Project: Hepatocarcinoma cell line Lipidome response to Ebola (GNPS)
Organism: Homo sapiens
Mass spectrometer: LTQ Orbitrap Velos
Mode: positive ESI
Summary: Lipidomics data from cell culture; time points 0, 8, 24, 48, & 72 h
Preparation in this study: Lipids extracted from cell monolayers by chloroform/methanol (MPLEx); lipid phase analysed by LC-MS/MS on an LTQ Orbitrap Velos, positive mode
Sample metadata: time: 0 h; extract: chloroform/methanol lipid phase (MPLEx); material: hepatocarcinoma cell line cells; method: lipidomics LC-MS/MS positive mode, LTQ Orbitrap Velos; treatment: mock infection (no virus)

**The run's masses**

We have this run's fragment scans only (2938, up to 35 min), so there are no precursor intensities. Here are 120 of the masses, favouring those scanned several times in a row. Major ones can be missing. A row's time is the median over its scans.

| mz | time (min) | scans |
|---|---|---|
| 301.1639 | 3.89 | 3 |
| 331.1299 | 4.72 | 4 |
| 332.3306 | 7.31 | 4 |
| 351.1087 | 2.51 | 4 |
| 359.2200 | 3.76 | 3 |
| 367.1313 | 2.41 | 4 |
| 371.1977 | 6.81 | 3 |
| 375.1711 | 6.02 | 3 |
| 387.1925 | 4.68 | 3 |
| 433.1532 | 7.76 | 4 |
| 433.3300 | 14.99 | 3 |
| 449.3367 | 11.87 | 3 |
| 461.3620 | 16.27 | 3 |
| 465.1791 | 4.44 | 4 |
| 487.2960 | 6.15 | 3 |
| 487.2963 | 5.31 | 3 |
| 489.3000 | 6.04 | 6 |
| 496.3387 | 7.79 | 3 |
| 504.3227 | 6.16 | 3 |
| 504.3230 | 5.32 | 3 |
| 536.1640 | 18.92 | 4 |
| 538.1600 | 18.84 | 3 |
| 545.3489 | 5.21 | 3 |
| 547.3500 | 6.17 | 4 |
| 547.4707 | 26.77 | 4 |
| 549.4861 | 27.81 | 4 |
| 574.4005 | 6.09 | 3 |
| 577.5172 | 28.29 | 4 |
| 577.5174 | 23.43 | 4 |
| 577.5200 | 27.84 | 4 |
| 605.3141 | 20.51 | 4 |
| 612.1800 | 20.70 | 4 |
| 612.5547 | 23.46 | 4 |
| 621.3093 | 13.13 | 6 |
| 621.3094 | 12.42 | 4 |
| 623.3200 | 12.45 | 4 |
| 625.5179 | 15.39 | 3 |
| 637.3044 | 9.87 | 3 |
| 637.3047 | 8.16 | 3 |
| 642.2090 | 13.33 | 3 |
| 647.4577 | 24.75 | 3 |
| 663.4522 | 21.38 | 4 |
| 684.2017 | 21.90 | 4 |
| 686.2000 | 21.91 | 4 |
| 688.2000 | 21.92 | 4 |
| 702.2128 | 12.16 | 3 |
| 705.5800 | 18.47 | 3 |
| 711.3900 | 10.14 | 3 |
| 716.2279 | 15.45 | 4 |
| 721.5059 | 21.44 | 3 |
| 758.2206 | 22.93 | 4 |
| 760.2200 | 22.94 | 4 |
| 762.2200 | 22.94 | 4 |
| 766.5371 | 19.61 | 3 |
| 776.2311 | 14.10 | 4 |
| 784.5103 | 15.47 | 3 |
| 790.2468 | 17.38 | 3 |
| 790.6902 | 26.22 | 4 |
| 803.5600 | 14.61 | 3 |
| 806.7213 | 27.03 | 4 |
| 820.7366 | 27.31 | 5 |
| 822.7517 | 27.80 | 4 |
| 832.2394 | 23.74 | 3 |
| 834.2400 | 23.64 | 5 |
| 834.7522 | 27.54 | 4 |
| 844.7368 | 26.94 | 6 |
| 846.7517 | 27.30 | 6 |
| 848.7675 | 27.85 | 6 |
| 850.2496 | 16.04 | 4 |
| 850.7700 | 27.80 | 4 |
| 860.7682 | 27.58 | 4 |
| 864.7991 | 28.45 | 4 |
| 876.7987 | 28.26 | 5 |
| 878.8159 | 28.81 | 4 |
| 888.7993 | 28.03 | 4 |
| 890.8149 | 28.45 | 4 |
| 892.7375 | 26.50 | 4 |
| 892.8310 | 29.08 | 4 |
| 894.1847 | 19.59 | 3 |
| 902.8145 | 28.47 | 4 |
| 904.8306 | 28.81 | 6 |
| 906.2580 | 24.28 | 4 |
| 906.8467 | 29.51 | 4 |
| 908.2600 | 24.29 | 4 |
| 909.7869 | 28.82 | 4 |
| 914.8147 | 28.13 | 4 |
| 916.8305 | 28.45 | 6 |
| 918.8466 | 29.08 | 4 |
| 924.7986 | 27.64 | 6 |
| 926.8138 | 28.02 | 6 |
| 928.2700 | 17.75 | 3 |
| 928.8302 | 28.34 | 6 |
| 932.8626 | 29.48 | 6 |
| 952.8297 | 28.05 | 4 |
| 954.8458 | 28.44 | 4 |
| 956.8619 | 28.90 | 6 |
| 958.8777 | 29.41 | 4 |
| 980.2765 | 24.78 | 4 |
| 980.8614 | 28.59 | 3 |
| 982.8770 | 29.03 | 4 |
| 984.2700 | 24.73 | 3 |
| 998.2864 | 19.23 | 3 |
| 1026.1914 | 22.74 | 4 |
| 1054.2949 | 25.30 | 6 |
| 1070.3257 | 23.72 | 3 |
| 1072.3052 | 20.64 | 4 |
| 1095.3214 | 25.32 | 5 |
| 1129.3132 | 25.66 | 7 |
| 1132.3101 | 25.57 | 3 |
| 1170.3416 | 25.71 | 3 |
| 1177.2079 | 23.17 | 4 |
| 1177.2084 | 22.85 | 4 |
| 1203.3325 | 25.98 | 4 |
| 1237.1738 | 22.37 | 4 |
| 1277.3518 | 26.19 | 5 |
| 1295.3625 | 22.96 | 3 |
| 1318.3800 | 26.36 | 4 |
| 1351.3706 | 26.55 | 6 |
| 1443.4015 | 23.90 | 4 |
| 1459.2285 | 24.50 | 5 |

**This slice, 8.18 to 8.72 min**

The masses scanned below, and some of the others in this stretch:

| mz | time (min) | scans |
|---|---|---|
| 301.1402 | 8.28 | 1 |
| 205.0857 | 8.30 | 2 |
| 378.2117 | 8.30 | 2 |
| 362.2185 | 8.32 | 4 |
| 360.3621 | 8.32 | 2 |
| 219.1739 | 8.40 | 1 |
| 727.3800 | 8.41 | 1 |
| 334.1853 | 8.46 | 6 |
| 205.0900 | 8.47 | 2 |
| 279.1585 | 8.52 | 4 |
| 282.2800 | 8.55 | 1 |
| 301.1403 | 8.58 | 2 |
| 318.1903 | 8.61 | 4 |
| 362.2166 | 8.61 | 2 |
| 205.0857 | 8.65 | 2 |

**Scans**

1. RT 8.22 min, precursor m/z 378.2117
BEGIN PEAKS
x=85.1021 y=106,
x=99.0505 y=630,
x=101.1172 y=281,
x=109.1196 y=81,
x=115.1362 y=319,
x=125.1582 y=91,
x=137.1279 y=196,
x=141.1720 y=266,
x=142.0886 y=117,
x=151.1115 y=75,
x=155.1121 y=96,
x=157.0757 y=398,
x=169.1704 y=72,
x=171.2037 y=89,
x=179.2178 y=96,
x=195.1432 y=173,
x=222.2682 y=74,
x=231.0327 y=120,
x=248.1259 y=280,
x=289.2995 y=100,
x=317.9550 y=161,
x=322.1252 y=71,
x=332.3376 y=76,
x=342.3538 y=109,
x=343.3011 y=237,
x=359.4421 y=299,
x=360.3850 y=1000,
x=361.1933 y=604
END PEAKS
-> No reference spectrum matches. No formula scored well. Fragments with one fitting formula: 169.1704 C10H21N2+, 157.0757 C10H9N2+, 151.1115 C10H15O+.

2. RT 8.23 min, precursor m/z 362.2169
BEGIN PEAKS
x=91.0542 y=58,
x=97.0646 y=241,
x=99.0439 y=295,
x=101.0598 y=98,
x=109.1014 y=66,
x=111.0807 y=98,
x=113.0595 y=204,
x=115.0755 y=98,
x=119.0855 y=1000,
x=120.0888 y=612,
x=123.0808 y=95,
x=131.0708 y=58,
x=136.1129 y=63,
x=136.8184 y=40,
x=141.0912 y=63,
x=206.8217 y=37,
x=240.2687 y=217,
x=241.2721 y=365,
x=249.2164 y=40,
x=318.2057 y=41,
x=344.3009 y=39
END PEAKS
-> Ion C17H32NO7+, likely [M+NH4]+ of C17H28O7; structure open. This scan alone may not settle the call. Confidence 0.74.
Assigned peaks:
  91.0542 C7H7+
  97.0646 C6H9O+
  99.0439 C5H7O2+
  101.0598 C5H9O2+
  109.1014 C8H13+
  111.0807 C7H11O+
  113.0595 C6H9O2+
  115.0755 C6H11O2+
  119.0855 C9H11+
  123.0808 C8H11O+
  131.0708 C6H11O3+
  141.0912 C8H13O2+

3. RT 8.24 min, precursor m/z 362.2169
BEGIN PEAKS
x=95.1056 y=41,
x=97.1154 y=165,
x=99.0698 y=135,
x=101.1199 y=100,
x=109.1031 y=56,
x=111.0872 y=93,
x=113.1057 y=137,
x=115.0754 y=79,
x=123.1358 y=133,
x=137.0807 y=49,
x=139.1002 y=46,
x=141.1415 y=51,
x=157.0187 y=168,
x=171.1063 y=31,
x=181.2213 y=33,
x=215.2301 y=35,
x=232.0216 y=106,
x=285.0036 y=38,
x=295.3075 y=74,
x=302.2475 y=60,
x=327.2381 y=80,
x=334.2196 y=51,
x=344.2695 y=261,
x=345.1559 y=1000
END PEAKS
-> The ion is C17H32NO7+. This scan alone may not settle the call. Much of the strong signal is not assigned to this ion.

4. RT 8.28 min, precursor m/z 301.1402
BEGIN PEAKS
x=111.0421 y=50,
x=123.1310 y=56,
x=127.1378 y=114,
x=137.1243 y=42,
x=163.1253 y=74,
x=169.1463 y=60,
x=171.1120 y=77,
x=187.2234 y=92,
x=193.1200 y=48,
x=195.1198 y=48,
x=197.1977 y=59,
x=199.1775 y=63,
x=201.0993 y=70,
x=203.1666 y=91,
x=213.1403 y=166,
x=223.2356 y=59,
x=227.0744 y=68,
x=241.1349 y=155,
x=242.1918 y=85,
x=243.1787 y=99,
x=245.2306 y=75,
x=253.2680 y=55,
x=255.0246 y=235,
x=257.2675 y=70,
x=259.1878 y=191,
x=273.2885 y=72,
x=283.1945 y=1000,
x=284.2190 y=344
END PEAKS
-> Ion formula probably C16H22NaO4+. Much of the strong signal is not assigned to this ion.

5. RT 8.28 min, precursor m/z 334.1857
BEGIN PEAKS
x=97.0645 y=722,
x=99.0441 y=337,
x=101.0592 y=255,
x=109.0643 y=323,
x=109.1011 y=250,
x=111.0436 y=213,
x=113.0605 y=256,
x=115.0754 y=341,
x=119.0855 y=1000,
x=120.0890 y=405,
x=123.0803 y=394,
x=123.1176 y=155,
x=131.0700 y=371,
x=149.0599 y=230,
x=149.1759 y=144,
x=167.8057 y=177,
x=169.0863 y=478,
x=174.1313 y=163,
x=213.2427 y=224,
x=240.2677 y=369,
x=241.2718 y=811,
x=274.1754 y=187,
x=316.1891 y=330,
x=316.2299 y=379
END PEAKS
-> Ion formula probably C15H28NO7+. The call may need more than this one scan. Confidence 0.78.
Assigned peaks:
  97.0645 C6H9O+
  99.0441 C5H7O2+
  101.0592 C5H9O2+
  109.0643 C7H9O+
  109.1011 C8H13+
  111.0436 C6H7O2+
  113.0605 C6H9O2+
  115.0754 C6H11O2+
  119.0855 C9H11+
  123.0803 C8H11O+
  123.1176 C9H15+
  131.0700 C6H11O3+
  149.0599 C9H9O2+
  169.0863 C9H13O3+ (loss of C6H15NO4)

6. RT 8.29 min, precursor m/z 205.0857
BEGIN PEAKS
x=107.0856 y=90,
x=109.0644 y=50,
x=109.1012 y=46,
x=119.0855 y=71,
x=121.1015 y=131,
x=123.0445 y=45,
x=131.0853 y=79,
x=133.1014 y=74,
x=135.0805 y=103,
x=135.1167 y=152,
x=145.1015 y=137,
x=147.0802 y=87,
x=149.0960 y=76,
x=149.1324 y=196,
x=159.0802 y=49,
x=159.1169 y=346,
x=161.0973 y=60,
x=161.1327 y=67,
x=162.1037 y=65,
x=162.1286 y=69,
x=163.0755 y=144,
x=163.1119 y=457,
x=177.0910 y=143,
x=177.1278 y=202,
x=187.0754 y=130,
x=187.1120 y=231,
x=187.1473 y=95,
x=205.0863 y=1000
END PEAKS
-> Ion formula probably C12H13O3+. This scan alone may not settle the call.

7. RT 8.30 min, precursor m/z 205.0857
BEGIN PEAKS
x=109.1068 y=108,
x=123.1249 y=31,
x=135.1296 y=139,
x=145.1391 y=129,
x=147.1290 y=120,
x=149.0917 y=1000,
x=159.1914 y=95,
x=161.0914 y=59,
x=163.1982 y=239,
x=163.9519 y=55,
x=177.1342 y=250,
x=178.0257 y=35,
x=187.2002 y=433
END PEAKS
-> Ion formula probably C12H13O3+. This scan alone may not settle the call. Much of the strong signal is not assigned to this ion.

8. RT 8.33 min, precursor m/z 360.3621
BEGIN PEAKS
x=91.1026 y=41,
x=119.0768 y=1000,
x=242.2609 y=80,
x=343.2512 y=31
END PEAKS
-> Ion formula probably C25H46N+. This scan alone may not settle the call. Much of the strong signal is not assigned to this ion.

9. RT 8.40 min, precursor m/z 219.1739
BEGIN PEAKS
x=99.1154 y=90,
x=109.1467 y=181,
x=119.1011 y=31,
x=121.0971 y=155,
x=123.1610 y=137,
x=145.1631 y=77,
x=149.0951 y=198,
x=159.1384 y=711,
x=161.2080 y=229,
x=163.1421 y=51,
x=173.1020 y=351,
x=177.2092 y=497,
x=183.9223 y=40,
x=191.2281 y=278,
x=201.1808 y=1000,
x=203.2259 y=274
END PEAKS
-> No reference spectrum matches. No formula scored well.

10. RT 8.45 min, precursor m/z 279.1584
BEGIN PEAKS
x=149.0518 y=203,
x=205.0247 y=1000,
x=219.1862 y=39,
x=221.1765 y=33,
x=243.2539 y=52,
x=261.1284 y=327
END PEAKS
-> The ion is C16H23O4+. This scan alone may not settle the call. Much of the strong signal is not assigned to this ion.

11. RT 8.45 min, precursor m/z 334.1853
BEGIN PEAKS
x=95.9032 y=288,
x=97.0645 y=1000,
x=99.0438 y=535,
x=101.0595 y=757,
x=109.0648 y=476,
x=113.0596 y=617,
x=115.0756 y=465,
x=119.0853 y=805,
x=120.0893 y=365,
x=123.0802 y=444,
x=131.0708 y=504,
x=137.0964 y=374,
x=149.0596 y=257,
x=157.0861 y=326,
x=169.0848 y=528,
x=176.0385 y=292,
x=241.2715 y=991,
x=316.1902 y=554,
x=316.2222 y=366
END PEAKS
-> Ion formula probably C15H28NO7+. The call may need more than this one scan. Confidence 0.82.
Assigned peaks:
  97.0645 C6H9O+
  99.0438 C5H7O2+
  101.0595 C5H9O2+
  109.0648 C7H9O+
  113.0596 C6H9O2+
  115.0756 C6H11O2+
  119.0853 C9H11+
  123.0802 C8H11O+
  131.0708 C6H11O3+
  137.0964 C9H13O+ (loss of C6H15NO6)
  149.0596 C9H9O2+
  157.0861 C8H13O3+ (loss of C7H15NO4)

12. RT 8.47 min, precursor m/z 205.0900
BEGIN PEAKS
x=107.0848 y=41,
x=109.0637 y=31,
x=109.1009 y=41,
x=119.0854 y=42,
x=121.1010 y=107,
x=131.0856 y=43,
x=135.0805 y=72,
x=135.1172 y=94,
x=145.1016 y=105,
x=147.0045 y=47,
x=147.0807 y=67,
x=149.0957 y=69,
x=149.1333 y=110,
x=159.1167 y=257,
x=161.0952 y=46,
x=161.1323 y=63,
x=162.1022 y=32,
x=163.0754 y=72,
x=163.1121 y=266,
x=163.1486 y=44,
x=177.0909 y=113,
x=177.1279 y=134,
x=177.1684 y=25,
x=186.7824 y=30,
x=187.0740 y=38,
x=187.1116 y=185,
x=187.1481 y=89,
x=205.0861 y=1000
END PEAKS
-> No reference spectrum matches. No formula scored well. Fragments with one fitting formula: 159.1167 C12H15+, 109.1009 C8H13+.

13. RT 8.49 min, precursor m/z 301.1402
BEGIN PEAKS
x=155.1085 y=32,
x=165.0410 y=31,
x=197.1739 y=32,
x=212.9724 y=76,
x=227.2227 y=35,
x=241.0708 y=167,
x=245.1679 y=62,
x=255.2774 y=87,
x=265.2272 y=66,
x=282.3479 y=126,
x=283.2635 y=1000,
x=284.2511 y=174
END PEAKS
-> The ion is C16H22NaO4+. Another ion of the same compound would help confirm this. Much of the strong signal is not assigned to this ion.

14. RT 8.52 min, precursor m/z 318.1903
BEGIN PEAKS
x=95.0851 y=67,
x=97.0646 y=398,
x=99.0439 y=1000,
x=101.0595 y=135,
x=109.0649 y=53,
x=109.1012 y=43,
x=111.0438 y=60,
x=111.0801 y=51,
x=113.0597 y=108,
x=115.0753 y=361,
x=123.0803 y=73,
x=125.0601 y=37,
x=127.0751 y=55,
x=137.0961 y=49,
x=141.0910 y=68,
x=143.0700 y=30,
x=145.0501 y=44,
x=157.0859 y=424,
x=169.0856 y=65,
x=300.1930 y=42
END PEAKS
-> Ion C15H28NO6+, likely [M+NH4]+ of C15H24O6; structure open. Confidence 0.87.
Assigned peaks:
  95.0851 C7H11+
  97.0646 C6H9O+
  99.0439 C5H7O2+
  101.0595 C5H9O2+
  109.0649 C7H9O+
  109.1012 C8H13+
  111.0438 C6H7O2+
  111.0801 C7H11O+
  113.0597 C6H9O2+
  115.0753 C6H11O2+
  123.0803 C8H11O+ (loss of C7H17NO5)
  127.0751 C7H11O2+ (loss of C8H17NO4)
  137.0961 C9H13O+ (loss of C6H15NO5)
  141.0910 C8H13O2+ (loss of C7H15NO4)
  145.0501 C6H9O4+ (loss of C9H19NO2)
  157.0859 C8H13O3+ (loss of C7H15NO3)
  169.0856 C9H13O3+ (loss of C6H15NO3)
Candidates for C15H24O6 [M+NH4]+, with the chance of each:
  CC=COC1C(C2COC(C)(C)O2)OC2OC(C)(C)OC21, p=0.11
  none of these, p=0.89

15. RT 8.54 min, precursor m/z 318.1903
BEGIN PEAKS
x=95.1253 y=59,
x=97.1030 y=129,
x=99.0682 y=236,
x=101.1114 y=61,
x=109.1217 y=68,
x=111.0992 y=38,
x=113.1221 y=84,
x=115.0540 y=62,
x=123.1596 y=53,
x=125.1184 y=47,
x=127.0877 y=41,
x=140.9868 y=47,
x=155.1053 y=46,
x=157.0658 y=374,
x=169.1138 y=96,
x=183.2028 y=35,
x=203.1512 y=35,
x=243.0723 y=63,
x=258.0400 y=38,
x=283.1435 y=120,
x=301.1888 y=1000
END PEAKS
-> The ion is C15H28NO6+. This scan alone may not settle the call. Confidence 0.96.
Assigned peaks:
  115.0540 C9H7+

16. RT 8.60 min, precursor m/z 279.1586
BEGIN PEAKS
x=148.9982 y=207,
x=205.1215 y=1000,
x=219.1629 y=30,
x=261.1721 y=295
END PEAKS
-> Ion formula probably C16H23O4+. Confidence 0.83.
Assigned peaks:
  205.1215 C13H17O2+ (loss of C3H6O2)

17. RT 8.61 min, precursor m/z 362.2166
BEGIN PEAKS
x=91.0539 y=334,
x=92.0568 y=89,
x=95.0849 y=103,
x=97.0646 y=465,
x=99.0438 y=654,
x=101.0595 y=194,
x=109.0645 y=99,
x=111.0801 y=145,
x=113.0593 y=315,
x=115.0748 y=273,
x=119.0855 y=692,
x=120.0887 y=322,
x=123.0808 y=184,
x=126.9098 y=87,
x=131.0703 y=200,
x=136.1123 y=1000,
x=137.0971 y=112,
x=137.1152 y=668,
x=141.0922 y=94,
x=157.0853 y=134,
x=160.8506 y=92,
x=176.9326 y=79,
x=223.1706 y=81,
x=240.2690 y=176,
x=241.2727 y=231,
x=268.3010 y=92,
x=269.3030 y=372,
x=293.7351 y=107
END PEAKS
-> Ion formula probably C17H32NO7+. The call may need more than this one scan. Confidence 0.65.
Assigned peaks:
  91.0539 C7H7+
  95.0849 C7H11+
  97.0646 C6H9O+
  99.0438 C5H7O2+
  101.0595 C5H9O2+
  109.0645 C7H9O+
  111.0801 C7H11O+
  113.0593 C6H9O2+
  115.0748 C6H11O2+
  119.0855 C9H11+
  123.0808 C8H11O+
  131.0703 C6H11O3+
  157.0853 C8H13O3+

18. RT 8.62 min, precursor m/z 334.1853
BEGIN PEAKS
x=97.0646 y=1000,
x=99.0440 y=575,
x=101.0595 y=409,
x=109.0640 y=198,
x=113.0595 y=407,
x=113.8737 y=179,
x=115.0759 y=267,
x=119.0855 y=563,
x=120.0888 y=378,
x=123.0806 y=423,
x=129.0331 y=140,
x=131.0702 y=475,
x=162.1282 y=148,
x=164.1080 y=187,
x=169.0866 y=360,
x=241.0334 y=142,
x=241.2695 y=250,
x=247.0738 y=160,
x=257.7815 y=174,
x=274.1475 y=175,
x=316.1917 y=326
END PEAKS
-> Ion formula probably C15H28NO7+. The call may need more than this one scan. Confidence 0.80.
Assigned peaks:
  97.0646 C6H9O+
  99.0440 C5H7O2+
  101.0595 C5H9O2+
  109.0640 C7H9O+
  113.0595 C6H9O2+
  115.0759 C6H11O2+
  119.0855 C9H11+
  123.0806 C8H11O+
  129.0331 C9H5O+
  131.0702 C6H11O3+
  162.1282 C11H16N+
  169.0866 C9H13O3+ (loss of C6H15NO4)

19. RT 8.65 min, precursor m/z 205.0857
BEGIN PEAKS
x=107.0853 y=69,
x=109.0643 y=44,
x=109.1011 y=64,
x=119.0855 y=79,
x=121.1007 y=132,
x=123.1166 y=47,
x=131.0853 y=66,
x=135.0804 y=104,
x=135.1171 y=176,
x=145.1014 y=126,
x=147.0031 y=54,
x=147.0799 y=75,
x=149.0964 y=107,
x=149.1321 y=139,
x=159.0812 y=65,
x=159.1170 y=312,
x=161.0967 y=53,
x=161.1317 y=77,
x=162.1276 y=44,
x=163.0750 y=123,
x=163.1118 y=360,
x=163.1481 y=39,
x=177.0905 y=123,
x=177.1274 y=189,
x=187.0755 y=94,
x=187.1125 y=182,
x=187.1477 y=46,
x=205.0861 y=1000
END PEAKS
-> Ion formula probably C12H13O3+. This scan alone may not settle the call.

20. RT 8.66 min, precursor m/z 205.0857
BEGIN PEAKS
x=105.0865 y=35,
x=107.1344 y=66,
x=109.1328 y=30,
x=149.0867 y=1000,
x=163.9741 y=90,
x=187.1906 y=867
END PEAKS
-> Ion formula probably C12H13O3+. This scan alone may not settle the call. Much of the strong signal is not assigned to this ion.

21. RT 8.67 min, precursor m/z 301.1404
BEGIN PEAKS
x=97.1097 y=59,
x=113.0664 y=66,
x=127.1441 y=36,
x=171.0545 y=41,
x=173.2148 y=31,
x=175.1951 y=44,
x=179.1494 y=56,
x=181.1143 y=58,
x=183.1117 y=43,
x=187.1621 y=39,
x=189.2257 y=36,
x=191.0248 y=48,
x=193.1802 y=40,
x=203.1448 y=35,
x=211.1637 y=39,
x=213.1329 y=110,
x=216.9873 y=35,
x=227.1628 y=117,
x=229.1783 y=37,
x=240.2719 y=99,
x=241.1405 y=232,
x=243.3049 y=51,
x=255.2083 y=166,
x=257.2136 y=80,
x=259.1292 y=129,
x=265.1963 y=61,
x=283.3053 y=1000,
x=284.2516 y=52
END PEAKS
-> Ion formula probably C16H22NaO4+. Much of the strong signal is not assigned to this ion.

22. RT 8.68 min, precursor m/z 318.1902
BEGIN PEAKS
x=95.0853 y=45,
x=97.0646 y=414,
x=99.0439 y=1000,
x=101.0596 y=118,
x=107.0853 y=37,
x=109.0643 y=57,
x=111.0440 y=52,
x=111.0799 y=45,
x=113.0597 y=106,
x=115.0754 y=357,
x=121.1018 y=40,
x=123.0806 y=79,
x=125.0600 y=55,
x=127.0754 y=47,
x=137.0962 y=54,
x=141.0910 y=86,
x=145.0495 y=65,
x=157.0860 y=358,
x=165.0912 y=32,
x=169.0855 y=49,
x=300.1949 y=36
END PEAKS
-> Ion C15H28NO6+, likely [M+NH4]+ of C15H24O6; structure open. Confidence 0.87.
Assigned peaks:
  95.0853 C7H11+
  97.0646 C6H9O+
  99.0439 C5H7O2+
  101.0596 C5H9O2+
  109.0643 C7H9O+
  111.0440 C6H7O2+
  111.0799 C7H11O+
  113.0597 C6H9O2+
  115.0754 C6H11O2+
  123.0806 C8H11O+ (loss of C7H17NO5)
  125.0600 C7H9O2+ (loss of C8H19NO4)
  127.0754 C7H11O2+ (loss of C8H17NO4)
  137.0962 C9H13O+ (loss of C6H15NO5)
  141.0910 C8H13O2+ (loss of C7H15NO4)
  145.0495 C6H9O4+ (loss of C9H19NO2)
  157.0860 C8H13O3+ (loss of C7H15NO3)
  169.0855 C9H13O3+ (loss of C6H15NO3)
Candidates for C15H24O6 [M+NH4]+, with the chance of each:
  CC=COC1C(C2COC(C)(C)O2)OC2OC(C)(C)OC21, p=0.11
  none of these, p=0.89

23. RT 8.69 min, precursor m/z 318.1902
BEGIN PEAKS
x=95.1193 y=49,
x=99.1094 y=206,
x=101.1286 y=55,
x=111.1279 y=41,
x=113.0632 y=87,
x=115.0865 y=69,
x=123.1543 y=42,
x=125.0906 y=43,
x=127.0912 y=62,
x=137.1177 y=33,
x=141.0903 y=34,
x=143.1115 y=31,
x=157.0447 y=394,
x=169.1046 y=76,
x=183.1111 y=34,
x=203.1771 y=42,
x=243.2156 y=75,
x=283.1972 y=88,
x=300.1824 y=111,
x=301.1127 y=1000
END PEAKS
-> The ion is C15H28NO6+. This scan alone may not settle the call. Much of the strong signal is not assigned to this ion.

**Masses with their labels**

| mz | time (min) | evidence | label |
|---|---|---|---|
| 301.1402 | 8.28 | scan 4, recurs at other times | tentatively C16H22NaO4+ (the spectrum may be mixed) (perhaps background, or a peak's tail) |
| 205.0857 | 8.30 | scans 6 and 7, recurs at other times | tentatively C12H13O3+ (perhaps background, or a peak's tail) |
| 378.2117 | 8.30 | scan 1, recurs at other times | unknown (perhaps background, or a peak's tail) |
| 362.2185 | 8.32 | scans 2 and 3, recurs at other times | probably C17H28O7 [M+NH4]+ (perhaps background, or a peak's tail) |
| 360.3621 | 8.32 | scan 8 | tentatively C25H46N+ (the spectrum may be mixed) |
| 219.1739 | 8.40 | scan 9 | unknown |
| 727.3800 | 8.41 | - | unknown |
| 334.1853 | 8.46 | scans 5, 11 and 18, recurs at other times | tentatively C15H28NO7+ (perhaps background, or a peak's tail) |
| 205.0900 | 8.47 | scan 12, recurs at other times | unknown (perhaps background, or a peak's tail) |
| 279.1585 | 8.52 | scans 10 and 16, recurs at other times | probably C16H23O4+ (the spectrum may be mixed) (perhaps background, or a peak's tail) |
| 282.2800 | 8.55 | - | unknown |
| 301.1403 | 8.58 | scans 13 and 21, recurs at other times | probably C16H22NaO4+ (the spectrum may be mixed) (perhaps background, or a peak's tail) |
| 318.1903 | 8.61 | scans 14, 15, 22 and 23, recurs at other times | probably C15H24O6 [M+NH4]+ (perhaps background, or a peak's tail) |
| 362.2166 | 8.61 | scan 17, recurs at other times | tentatively C17H32NO7+ (perhaps background, or a peak's tail) |
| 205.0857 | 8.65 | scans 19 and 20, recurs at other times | tentatively C12H13O3+ (perhaps background, or a peak's tail) |